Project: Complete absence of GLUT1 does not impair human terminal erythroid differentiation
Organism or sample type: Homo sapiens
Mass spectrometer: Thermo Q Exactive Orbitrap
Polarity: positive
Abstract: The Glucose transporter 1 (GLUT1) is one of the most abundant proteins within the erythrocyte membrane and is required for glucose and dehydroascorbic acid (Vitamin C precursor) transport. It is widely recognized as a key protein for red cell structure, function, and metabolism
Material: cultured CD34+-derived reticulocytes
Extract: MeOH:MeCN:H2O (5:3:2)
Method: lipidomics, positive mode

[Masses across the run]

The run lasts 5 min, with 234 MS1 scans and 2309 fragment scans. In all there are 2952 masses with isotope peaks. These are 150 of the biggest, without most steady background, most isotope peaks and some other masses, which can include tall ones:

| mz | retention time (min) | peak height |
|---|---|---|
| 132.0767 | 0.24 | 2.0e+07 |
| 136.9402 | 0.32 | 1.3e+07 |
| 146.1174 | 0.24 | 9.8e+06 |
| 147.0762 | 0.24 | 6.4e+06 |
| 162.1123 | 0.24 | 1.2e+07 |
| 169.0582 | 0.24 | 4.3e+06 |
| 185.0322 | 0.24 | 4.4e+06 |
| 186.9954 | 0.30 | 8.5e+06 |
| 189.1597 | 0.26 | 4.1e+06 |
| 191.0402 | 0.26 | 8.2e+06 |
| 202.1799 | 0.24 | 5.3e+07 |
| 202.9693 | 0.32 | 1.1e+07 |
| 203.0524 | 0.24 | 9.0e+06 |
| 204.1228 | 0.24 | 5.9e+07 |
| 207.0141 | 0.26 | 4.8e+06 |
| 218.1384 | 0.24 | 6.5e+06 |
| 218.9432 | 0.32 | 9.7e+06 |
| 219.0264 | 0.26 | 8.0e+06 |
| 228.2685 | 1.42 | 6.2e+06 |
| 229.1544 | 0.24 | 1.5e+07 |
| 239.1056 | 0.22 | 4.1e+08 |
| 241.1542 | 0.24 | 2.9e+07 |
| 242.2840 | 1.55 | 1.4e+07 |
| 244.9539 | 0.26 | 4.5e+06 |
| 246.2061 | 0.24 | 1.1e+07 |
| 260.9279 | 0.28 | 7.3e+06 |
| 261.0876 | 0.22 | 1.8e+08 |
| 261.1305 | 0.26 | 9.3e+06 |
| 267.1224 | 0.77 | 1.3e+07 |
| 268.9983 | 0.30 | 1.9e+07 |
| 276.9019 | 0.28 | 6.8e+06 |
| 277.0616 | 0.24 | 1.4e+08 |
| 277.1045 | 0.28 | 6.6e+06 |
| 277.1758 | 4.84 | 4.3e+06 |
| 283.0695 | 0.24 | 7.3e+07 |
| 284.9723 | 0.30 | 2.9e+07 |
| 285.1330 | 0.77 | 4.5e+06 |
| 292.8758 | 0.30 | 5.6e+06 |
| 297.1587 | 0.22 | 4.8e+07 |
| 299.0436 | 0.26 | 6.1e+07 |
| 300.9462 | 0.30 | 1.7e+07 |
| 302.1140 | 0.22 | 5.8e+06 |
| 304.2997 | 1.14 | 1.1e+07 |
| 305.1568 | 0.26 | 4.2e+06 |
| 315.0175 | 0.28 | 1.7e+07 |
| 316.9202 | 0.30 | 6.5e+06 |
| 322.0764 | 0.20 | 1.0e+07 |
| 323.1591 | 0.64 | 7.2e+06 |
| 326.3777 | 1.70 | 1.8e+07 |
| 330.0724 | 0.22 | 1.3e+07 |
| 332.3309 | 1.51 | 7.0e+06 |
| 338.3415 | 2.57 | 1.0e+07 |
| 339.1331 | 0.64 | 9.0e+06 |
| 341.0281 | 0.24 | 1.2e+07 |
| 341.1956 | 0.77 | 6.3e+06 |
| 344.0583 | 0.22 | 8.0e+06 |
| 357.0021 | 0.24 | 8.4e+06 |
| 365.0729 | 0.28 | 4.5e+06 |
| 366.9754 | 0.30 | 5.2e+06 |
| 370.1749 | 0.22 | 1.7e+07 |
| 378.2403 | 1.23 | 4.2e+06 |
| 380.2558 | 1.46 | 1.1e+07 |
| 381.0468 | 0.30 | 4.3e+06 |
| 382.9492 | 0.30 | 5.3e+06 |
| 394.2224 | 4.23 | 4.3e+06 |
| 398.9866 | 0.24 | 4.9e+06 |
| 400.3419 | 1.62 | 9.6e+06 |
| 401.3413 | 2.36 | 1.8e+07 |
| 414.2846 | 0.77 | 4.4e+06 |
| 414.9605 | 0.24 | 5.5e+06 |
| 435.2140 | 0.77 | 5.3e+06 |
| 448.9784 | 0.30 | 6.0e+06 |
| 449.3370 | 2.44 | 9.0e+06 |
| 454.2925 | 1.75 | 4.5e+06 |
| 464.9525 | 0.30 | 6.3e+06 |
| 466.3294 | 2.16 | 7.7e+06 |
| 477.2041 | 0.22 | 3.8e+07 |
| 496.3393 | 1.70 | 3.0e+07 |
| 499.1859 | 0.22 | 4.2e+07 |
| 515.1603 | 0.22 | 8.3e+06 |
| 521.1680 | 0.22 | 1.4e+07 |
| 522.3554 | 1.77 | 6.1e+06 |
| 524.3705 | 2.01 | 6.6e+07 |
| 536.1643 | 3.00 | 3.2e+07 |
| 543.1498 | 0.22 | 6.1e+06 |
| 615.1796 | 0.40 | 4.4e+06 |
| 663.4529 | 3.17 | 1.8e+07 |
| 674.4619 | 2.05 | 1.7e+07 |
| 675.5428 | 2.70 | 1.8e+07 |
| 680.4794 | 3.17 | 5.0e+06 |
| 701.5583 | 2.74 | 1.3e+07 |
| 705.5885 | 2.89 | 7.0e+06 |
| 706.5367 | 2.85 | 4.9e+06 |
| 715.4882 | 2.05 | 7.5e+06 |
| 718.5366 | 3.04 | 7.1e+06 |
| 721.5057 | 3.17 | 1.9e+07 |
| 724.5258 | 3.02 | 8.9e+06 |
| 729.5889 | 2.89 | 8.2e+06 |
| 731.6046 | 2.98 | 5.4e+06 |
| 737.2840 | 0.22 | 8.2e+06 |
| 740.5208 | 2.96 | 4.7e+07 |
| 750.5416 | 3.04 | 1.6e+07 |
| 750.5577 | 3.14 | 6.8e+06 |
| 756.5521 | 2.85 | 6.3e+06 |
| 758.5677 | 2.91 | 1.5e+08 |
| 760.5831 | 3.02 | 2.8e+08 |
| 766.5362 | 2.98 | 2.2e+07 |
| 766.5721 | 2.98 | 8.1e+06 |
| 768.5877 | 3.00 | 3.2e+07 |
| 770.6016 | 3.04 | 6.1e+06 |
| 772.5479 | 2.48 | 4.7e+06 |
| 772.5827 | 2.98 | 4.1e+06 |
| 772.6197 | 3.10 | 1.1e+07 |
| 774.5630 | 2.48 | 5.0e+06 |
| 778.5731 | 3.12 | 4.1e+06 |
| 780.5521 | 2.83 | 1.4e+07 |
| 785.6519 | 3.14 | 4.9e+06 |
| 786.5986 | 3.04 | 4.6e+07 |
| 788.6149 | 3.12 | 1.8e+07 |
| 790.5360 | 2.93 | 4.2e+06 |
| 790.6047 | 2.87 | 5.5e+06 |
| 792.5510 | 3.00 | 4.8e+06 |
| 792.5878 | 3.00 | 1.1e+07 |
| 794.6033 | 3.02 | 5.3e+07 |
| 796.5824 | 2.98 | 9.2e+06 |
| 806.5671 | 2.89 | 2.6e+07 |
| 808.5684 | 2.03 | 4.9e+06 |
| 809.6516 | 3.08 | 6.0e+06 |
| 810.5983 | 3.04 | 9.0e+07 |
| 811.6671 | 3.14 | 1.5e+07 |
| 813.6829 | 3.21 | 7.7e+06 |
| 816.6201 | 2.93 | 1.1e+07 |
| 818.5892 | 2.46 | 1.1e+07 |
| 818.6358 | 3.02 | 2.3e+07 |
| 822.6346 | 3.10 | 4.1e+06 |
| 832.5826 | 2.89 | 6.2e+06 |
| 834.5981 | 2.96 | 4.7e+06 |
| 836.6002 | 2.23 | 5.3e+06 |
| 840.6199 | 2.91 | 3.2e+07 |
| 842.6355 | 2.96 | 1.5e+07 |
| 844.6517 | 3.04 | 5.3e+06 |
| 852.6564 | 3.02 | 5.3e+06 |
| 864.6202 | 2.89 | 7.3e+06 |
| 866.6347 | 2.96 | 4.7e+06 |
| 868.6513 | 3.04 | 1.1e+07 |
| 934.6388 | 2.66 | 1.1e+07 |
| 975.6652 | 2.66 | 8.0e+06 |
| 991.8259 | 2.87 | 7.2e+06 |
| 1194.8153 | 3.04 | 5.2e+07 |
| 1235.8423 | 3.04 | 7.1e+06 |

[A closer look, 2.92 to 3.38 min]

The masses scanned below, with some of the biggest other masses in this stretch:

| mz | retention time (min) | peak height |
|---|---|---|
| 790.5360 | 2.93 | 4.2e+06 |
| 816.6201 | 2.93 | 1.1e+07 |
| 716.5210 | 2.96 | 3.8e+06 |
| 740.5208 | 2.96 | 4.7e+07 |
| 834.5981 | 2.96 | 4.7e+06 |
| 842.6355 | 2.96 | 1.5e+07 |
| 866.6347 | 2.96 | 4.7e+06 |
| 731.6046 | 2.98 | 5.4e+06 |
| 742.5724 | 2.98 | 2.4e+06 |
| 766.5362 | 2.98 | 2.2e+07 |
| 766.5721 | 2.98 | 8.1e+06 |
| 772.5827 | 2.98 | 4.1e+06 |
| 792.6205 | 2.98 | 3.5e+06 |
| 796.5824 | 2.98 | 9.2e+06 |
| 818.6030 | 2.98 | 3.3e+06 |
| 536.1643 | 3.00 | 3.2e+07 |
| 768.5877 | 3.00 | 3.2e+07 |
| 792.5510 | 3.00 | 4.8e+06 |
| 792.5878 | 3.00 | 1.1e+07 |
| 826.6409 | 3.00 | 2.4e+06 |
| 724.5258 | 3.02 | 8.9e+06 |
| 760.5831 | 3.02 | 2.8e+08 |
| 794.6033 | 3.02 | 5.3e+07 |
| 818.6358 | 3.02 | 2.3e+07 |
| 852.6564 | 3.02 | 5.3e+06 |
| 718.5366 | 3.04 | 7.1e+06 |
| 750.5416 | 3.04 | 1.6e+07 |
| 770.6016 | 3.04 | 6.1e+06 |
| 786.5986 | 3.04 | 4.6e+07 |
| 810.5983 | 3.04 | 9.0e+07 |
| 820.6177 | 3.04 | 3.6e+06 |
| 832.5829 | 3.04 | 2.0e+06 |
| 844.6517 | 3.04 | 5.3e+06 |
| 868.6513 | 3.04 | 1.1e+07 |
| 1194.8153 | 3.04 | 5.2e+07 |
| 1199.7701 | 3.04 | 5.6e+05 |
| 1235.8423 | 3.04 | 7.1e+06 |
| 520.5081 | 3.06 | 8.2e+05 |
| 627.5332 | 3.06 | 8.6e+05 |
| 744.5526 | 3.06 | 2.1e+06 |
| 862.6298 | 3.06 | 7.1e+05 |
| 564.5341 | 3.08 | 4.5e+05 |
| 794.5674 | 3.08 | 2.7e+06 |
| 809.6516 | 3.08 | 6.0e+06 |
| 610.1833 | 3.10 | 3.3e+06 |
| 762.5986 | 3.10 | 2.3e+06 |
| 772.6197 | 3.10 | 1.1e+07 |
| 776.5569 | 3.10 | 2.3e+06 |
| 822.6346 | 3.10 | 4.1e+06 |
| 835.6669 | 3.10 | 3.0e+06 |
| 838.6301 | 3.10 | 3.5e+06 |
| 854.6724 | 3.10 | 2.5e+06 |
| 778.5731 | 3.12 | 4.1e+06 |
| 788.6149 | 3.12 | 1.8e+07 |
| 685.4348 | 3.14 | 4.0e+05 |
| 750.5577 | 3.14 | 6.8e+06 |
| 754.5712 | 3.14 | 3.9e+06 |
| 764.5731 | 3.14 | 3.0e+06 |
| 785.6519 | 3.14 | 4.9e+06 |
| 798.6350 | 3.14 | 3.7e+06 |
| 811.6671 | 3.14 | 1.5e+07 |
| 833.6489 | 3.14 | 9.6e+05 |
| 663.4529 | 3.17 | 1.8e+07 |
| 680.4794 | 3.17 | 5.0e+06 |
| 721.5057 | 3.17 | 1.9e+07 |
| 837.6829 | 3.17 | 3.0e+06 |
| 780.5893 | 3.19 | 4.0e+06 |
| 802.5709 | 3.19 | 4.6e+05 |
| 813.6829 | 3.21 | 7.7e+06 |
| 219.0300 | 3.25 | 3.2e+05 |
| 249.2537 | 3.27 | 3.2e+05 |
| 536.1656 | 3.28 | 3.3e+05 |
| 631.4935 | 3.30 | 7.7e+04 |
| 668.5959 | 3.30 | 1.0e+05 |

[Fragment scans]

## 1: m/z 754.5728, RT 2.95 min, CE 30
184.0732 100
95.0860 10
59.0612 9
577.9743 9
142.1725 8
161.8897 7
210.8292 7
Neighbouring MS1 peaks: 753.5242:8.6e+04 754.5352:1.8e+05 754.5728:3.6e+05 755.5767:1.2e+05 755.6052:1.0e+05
Ion formula probably C43H81NO7P+.
Peak assignments: 184.0732: C5H15NO4P+; 95.0860: C7H11+

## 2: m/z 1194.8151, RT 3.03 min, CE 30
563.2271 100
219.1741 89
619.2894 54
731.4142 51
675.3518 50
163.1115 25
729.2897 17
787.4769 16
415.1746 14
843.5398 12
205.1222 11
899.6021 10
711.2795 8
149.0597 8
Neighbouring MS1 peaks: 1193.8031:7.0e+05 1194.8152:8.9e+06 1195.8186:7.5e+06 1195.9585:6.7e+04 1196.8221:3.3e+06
Ion formula probably C73H112NO12+.

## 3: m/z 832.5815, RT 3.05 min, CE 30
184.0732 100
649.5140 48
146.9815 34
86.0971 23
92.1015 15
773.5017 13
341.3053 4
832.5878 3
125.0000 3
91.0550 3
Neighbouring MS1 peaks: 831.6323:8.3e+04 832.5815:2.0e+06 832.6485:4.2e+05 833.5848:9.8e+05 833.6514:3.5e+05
Ion formula C46H84NNaO8P+; adduct and structure open.
Peak assignments: 832.5878: C46H84NNaO8P+ precursor; 146.9815: C2H5NaO4P+; 86.0971: C5H12N+

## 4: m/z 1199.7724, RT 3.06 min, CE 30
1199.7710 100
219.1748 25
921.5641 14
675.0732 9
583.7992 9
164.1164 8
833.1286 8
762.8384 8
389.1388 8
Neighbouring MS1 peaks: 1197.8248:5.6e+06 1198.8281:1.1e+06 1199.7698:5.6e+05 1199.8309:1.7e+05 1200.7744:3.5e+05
[M+Na]+ of C73H108O12; best candidate, uncertain: Antioxidant 1010, CC(C)(C)c1cc(CCC(=O)OCC(COC(=O)CCc2cc(C(C)(C)C)c(O)c(C(C)(C)C)c2)(COC(=O)CCc2cc(C(C)(C)C)c(O)c(C(C)(C)C)c2)COC(=O)CCc2cc(C(C)(C)C)c(O)c(C(C)(C)C)c2)cc(C(C)(C)C)c1O.
Peak assignments: 1199.7710: C73H108NaO12+ precursor; 921.5641: C59H78NaO7+; 389.1388: C24H21O5+; 219.1748: C15H23O+

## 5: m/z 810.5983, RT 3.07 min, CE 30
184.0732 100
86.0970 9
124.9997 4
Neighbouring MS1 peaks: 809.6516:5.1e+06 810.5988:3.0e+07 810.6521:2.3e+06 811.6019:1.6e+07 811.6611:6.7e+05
Lipid: PC 38:4 (C46H84NO8P, [M+H]+).
Peak assignments: 184.0732: C5H15NO4P+; 86.0970: C5H12N+

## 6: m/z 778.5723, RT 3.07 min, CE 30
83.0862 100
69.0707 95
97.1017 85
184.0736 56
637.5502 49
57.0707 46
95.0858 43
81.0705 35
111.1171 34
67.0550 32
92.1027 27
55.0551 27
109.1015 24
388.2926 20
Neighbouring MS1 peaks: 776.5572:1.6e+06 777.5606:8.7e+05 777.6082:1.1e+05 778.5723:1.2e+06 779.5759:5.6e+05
Ion formula probably C45H81NO7P+. This scan alone may not settle the call.
Peak assignments: 184.0736: C5H15NO4P+; 111.1171: C8H15+; 109.1015: C8H13+; 97.1017: C7H13+; 95.0858: C7H11+; 83.0862: C6H11+; 81.0705: C6H9+; 69.0707: C5H9+; 67.0550: C5H7+; 57.0707: C4H9+; 55.0551: C4H7+

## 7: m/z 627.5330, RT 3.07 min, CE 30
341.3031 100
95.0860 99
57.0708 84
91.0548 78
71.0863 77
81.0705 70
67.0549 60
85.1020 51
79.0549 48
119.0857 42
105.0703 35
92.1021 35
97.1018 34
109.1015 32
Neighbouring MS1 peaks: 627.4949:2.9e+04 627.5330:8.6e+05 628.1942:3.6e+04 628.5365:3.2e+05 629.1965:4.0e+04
Ion formula probably C41H71O4+.
Peak assignments: 119.0857: C9H11+; 109.1015: C8H13+; 105.0703: C8H9+; 97.1018: C7H13+; 95.0860: C7H11+; 91.0548: C7H7+; 85.1020: C6H13+; 81.0705: C6H9+; 79.0549: C6H7+; 71.0863: C5H11+; 67.0549: C5H7+; 57.0708: C4H9+

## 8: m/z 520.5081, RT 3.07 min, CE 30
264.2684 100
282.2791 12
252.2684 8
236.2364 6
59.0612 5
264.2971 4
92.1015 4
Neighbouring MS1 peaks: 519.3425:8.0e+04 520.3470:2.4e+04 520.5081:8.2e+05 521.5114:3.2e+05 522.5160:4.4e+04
Fragments are those of a ceramide. Mass fits Cer 18:1;O2/16:0, C34H67NO3, as [M+H-H2O]+.
Peak assignments: 282.2791: C18H36NO+; 264.2684: C18H34N+

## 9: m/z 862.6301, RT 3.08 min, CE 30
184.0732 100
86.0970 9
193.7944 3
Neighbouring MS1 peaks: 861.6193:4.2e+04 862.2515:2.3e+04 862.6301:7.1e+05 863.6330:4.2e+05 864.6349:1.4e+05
Fragments are those of a phosphatidylcholine. Mass fits PC 42:6, C50H88NO8P, as [M+H]+.
Peak assignments: 184.0732: C5H15NO4P+; 86.0970: C5H12N+

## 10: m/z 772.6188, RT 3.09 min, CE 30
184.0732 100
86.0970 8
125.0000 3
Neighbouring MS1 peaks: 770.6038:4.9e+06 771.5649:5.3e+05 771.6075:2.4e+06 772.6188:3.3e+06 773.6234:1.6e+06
[M+H]+ of PC O-36:2, C44H86NO7P (rule-based lipid annotation). Sum composition; the individual chains are not resolved.
Peak assignments: 184.0732: C5H15NO4P+; 86.0970: C5H12N+

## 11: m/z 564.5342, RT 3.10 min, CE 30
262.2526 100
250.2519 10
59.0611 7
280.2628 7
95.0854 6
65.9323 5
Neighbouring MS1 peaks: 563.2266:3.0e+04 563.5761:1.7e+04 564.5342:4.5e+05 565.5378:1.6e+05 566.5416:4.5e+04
Ion formula C36H70NO3+; adduct and structure open.

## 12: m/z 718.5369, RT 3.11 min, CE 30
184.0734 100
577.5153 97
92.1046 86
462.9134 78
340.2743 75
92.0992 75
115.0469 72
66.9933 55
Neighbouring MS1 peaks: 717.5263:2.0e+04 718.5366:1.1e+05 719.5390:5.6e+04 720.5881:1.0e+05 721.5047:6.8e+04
Ion formula probably C39H77NO8P+.

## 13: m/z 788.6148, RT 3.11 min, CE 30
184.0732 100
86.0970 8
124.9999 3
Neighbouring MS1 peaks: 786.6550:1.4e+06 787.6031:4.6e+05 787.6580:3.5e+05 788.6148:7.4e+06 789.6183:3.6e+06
[M+H]+ of PC 36:1, C44H86NO8P.
Peak assignments: 184.0732: C5H15NO4P+; 86.0970: C5H12N+

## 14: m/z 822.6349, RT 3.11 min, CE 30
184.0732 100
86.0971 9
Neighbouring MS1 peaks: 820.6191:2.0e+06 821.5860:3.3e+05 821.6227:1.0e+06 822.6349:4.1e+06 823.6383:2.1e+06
Lipid: PC O-40:5 (C48H88NO7P, [M+H]+).
Peak assignments: 184.0732: C5H15NO4P+; 86.0971: C5H12N+

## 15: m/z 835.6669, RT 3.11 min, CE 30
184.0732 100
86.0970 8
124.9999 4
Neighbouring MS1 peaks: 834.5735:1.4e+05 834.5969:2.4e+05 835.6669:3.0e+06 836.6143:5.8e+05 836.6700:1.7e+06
Ion formula C47H93N2NaO6P+; adduct and structure open. Likely class: Sphingolipids. This ion alone may not settle the call.
Peak assignments: 86.0970: C5H12N+

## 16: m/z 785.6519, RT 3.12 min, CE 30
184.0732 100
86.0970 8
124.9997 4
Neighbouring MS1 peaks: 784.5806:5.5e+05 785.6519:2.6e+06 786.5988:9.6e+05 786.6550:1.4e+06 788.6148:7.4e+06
sphingomyelin; SM 40:2;O2; C45H89N2O6P; [M+H]+. Sum composition; the individual chains are not resolved.
Peak assignments: 184.0732: C5H15NO4P+; 86.0970: C5H12N+

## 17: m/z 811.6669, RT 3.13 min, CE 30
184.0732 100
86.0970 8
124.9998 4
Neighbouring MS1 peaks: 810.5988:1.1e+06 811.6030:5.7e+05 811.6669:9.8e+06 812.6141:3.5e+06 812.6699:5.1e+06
Lipid: SM 42:3;O2 (C47H91N2O6P, [M+H]+).
Peak assignments: 184.0732: C5H15NO4P+; 86.0970: C5H12N+

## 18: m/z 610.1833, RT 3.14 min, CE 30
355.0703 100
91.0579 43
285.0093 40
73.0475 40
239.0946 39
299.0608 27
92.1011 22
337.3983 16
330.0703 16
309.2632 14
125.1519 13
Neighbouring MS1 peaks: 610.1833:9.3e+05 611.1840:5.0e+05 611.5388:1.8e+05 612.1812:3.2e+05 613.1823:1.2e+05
Likely siloxane background ion.

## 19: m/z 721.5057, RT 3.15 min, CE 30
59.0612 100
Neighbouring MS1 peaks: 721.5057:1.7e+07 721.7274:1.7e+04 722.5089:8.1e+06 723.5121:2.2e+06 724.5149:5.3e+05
Ion formula probably C44H70N2O4P+. This ion alone may not settle the call.
Peak assignments: 59.0612: C2H7N2+

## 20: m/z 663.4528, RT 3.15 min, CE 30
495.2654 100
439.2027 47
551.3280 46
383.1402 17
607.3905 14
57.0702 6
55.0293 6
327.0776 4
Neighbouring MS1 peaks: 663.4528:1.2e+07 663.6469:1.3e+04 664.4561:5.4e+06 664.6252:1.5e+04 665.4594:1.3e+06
[M+H]+ of C42H63O4P, probably Tris(2,4-di-tert-butylphenyl)phosphate, CC(C)(C)c1ccc(OP(=O)(Oc2ccc(C(C)(C)C)cc2C(C)(C)C)Oc2ccc(C(C)(C)C)cc2C(C)(C)C)c(C(C)(C)C)c1.

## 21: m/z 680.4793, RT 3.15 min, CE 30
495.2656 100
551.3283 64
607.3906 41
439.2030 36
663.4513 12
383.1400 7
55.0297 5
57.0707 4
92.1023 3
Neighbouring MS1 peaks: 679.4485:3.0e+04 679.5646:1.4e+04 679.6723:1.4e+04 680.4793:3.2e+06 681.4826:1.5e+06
Appears at about the same time as scan 20, and together they fit one molecule, C42H63O4P, as [M+H]+ there and [M+NH4]+ here. That would make the ion C42H67NO4P+.

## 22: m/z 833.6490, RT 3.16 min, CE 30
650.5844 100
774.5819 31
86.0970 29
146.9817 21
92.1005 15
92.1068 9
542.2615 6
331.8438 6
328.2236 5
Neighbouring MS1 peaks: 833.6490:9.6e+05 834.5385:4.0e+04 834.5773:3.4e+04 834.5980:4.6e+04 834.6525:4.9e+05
Appears at about the same time as scan 17, and together they fit one molecule, C47H91N2O6P, as [M+H]+ there and [M+Na]+ here. The ion is then C47H91N2NaO6P+.

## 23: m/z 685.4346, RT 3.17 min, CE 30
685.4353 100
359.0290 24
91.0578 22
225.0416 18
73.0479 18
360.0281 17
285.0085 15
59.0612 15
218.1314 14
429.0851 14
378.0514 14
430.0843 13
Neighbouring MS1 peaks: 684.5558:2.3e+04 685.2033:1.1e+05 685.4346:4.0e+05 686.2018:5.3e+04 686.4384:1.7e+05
Elutes with scan 20, and together they fit one molecule, C42H63O4P, as [M+H]+ there and [M+Na]+ here. Without that clue: Likely siloxane background ion.

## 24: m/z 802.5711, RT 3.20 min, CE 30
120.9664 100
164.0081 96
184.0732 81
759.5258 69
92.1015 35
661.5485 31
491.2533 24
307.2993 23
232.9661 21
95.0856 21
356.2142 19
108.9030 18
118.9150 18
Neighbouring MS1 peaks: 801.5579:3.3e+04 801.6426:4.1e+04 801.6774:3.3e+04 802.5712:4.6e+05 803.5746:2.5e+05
Ion formula probably C45H82NNaO7P+.

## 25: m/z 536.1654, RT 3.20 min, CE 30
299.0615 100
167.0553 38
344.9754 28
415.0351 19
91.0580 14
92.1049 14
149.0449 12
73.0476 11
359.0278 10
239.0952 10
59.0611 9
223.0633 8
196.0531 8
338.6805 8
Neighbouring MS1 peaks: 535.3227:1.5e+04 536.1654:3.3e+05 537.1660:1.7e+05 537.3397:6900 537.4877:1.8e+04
Likely siloxane background ion.

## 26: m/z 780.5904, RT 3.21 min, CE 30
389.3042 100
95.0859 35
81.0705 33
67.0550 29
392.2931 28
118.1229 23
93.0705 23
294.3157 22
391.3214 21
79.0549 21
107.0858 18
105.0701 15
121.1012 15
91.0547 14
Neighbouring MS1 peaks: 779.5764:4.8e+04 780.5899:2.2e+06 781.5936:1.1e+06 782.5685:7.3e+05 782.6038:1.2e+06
Ion formula C45H83NO7P+; adduct and structure open.
Peak assignments: 392.2931: C20H43NO4P+; 391.3214: C25H43O3+; 294.3157: C20H40N+; 121.1012: C9H13+; 118.1229: C6H16NO+; 107.0858: C8H11+; 105.0701: C8H9+; 95.0859: C7H11+; 93.0705: C7H9+; 91.0547: C7H7+; 81.0705: C6H9+; 79.0549: C6H7+; 67.0550: C5H7+

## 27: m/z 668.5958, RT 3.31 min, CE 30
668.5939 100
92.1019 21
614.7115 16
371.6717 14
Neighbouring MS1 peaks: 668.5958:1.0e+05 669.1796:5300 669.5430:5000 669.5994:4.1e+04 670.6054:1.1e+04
Ion formula probably C42H79NNaO3+. This ion alone may not settle the call.

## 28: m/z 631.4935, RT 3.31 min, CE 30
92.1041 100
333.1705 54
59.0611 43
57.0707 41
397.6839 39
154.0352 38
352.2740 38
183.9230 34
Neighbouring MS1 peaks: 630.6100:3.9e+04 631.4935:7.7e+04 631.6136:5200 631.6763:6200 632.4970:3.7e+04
C39H67O6+; most likely C39H66O6 as [M+H]+. No structure assigned. Much of the strong signal is not assigned to this ion.

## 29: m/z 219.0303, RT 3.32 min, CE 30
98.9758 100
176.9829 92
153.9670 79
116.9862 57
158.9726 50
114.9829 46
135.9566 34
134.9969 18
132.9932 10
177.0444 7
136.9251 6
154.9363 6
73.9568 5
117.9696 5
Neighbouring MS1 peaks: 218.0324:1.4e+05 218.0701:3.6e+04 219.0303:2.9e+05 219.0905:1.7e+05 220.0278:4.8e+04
Likely inorganic or metal-containing ion. The spectrum may be mixed.

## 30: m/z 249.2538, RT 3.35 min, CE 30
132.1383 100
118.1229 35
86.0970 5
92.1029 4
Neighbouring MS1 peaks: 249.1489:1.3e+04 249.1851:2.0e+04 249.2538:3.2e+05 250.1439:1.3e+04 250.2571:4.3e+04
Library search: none. No formula scored well. Fragments with one fitting formula: 132.1383 C7H18NO+, 118.1229 C6H16NO+.

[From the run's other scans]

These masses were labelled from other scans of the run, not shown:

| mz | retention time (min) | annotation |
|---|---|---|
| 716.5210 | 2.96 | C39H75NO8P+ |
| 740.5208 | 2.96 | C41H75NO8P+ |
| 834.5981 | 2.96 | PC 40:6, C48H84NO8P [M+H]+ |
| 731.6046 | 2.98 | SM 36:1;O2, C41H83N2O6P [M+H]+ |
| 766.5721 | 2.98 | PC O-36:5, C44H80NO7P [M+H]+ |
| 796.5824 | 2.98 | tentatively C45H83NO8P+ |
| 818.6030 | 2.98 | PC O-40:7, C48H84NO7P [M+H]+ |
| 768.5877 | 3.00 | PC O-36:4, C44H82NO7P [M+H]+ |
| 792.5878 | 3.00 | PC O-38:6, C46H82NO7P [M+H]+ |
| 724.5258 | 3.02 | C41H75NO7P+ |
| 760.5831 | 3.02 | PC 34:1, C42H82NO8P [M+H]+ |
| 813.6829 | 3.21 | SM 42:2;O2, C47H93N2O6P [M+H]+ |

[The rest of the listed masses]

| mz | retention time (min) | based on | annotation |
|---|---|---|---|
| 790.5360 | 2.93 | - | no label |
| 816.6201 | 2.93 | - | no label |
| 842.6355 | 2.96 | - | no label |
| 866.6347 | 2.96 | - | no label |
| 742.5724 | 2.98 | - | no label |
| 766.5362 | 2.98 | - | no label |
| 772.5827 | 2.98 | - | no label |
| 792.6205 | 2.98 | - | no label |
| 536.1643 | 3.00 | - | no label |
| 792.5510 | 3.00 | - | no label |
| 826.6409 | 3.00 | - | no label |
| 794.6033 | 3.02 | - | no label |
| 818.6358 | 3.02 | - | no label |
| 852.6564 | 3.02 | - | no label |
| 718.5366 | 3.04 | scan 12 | tentatively C39H77NO8P+ |
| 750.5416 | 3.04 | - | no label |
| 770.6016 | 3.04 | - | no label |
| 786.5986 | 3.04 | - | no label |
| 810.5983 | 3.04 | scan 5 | PC 38:4, C46H84NO8P [M+H]+ |
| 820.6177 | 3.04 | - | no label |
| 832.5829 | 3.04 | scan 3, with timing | probably [M+Na]+ of the molecule that gives 810.5983 (PC 38:4) |
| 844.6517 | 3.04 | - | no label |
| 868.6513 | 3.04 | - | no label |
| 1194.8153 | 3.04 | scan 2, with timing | probably [M+NH4]+ of the molecule that gives 1199.7701 (tentatively Antioxidant 1010), usually a lab contaminant |
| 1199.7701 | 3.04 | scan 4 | tentatively Antioxidant 1010, C73H108O12 [M+Na]+, usually a lab contaminant |
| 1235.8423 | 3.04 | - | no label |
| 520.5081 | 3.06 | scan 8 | Cer 18:1;O2/16:0, C34H67NO3 [M+H-H2O]+ |
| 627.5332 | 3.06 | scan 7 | tentatively C41H71O4+ |
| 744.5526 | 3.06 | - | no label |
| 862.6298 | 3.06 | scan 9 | PC 42:6, C50H88NO8P [M+H]+ |
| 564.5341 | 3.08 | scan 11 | probably C36H70NO3+ |
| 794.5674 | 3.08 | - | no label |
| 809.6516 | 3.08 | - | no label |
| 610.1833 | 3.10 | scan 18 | probably a siloxane background ion |
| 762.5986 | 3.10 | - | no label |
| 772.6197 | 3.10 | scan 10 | PC O-36:2, C44H86NO7P [M+H]+ |
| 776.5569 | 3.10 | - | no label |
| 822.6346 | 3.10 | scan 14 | PC O-40:5, C48H88NO7P [M+H]+ |
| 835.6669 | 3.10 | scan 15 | probably C47H93N2NaO6P+ |
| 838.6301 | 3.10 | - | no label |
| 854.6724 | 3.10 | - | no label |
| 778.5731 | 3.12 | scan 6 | tentatively C45H81NO7P+ |
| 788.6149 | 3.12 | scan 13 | PC 36:1, C44H86NO8P [M+H]+ |
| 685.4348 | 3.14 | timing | probably [M+Na]+ of the molecule that gives 663.4529 (likely Tris(2,4-di-tert-butylphenyl)phosphate), usually a lab contaminant |
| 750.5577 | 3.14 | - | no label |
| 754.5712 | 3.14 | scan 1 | tentatively C43H81NO7P+ |
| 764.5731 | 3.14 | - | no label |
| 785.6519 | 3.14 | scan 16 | SM 40:2;O2, C45H89N2O6P [M+H]+ |
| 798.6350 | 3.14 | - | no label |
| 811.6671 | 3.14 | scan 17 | SM 42:3;O2, C47H91N2O6P [M+H]+ |
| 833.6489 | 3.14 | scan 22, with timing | probably [M+Na]+ of the molecule that gives 811.6671 (SM 42:3;O2) |
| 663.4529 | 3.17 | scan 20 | likely Tris(2,4-di-tert-butylphenyl)phosphate, C42H63O4P [M+H]+, usually a lab contaminant |
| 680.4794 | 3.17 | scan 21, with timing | probably [M+NH4]+ of the molecule that gives 663.4529 (likely Tris(2,4-di-tert-butylphenyl)phosphate), usually a lab contaminant |
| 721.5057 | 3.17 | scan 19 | tentatively C44H70N2O4P+ |
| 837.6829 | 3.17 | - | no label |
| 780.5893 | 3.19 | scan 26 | C45H83NO7P+ |
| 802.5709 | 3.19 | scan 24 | tentatively C45H82NNaO7P+ |
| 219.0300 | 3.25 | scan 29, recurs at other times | probably an inorganic or metal-containing ion (perhaps background, or a peak's tail) |
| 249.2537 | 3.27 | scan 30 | no label |
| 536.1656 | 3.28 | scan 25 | probably a siloxane background ion |
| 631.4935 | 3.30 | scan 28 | probably C39H66O6 [M+H]+ (the spectrum may be mixed) |
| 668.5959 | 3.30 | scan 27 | tentatively C42H79NNaO3+ |

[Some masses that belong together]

- At 3.04 min, 2 masses probably come from one molecule, PC 38:4 (C46H84NO8P): 810.5983 [M+H]+ and 832.5829 [M+Na]+.
- At 3.04 min, 2 masses probably come from one molecule, tentatively Antioxidant 1010 (C73H108O12), usually a lab contaminant: 1199.7701 [M+Na]+ and 1194.8153 [M+NH4]+.
- At 3.14 min, 2 masses probably come from one molecule, SM 42:3;O2 (C47H91N2O6P): 811.6671 [M+H]+ and 833.6489 [M+Na]+.
- At 3.17 min, 3 masses probably come from one molecule, likely Tris(2,4-di-tert-butylphenyl)phosphate (C42H63O4P), usually a lab contaminant: 663.4529 [M+H]+, 685.4348 [M+Na]+ and 680.4794 [M+NH4]+.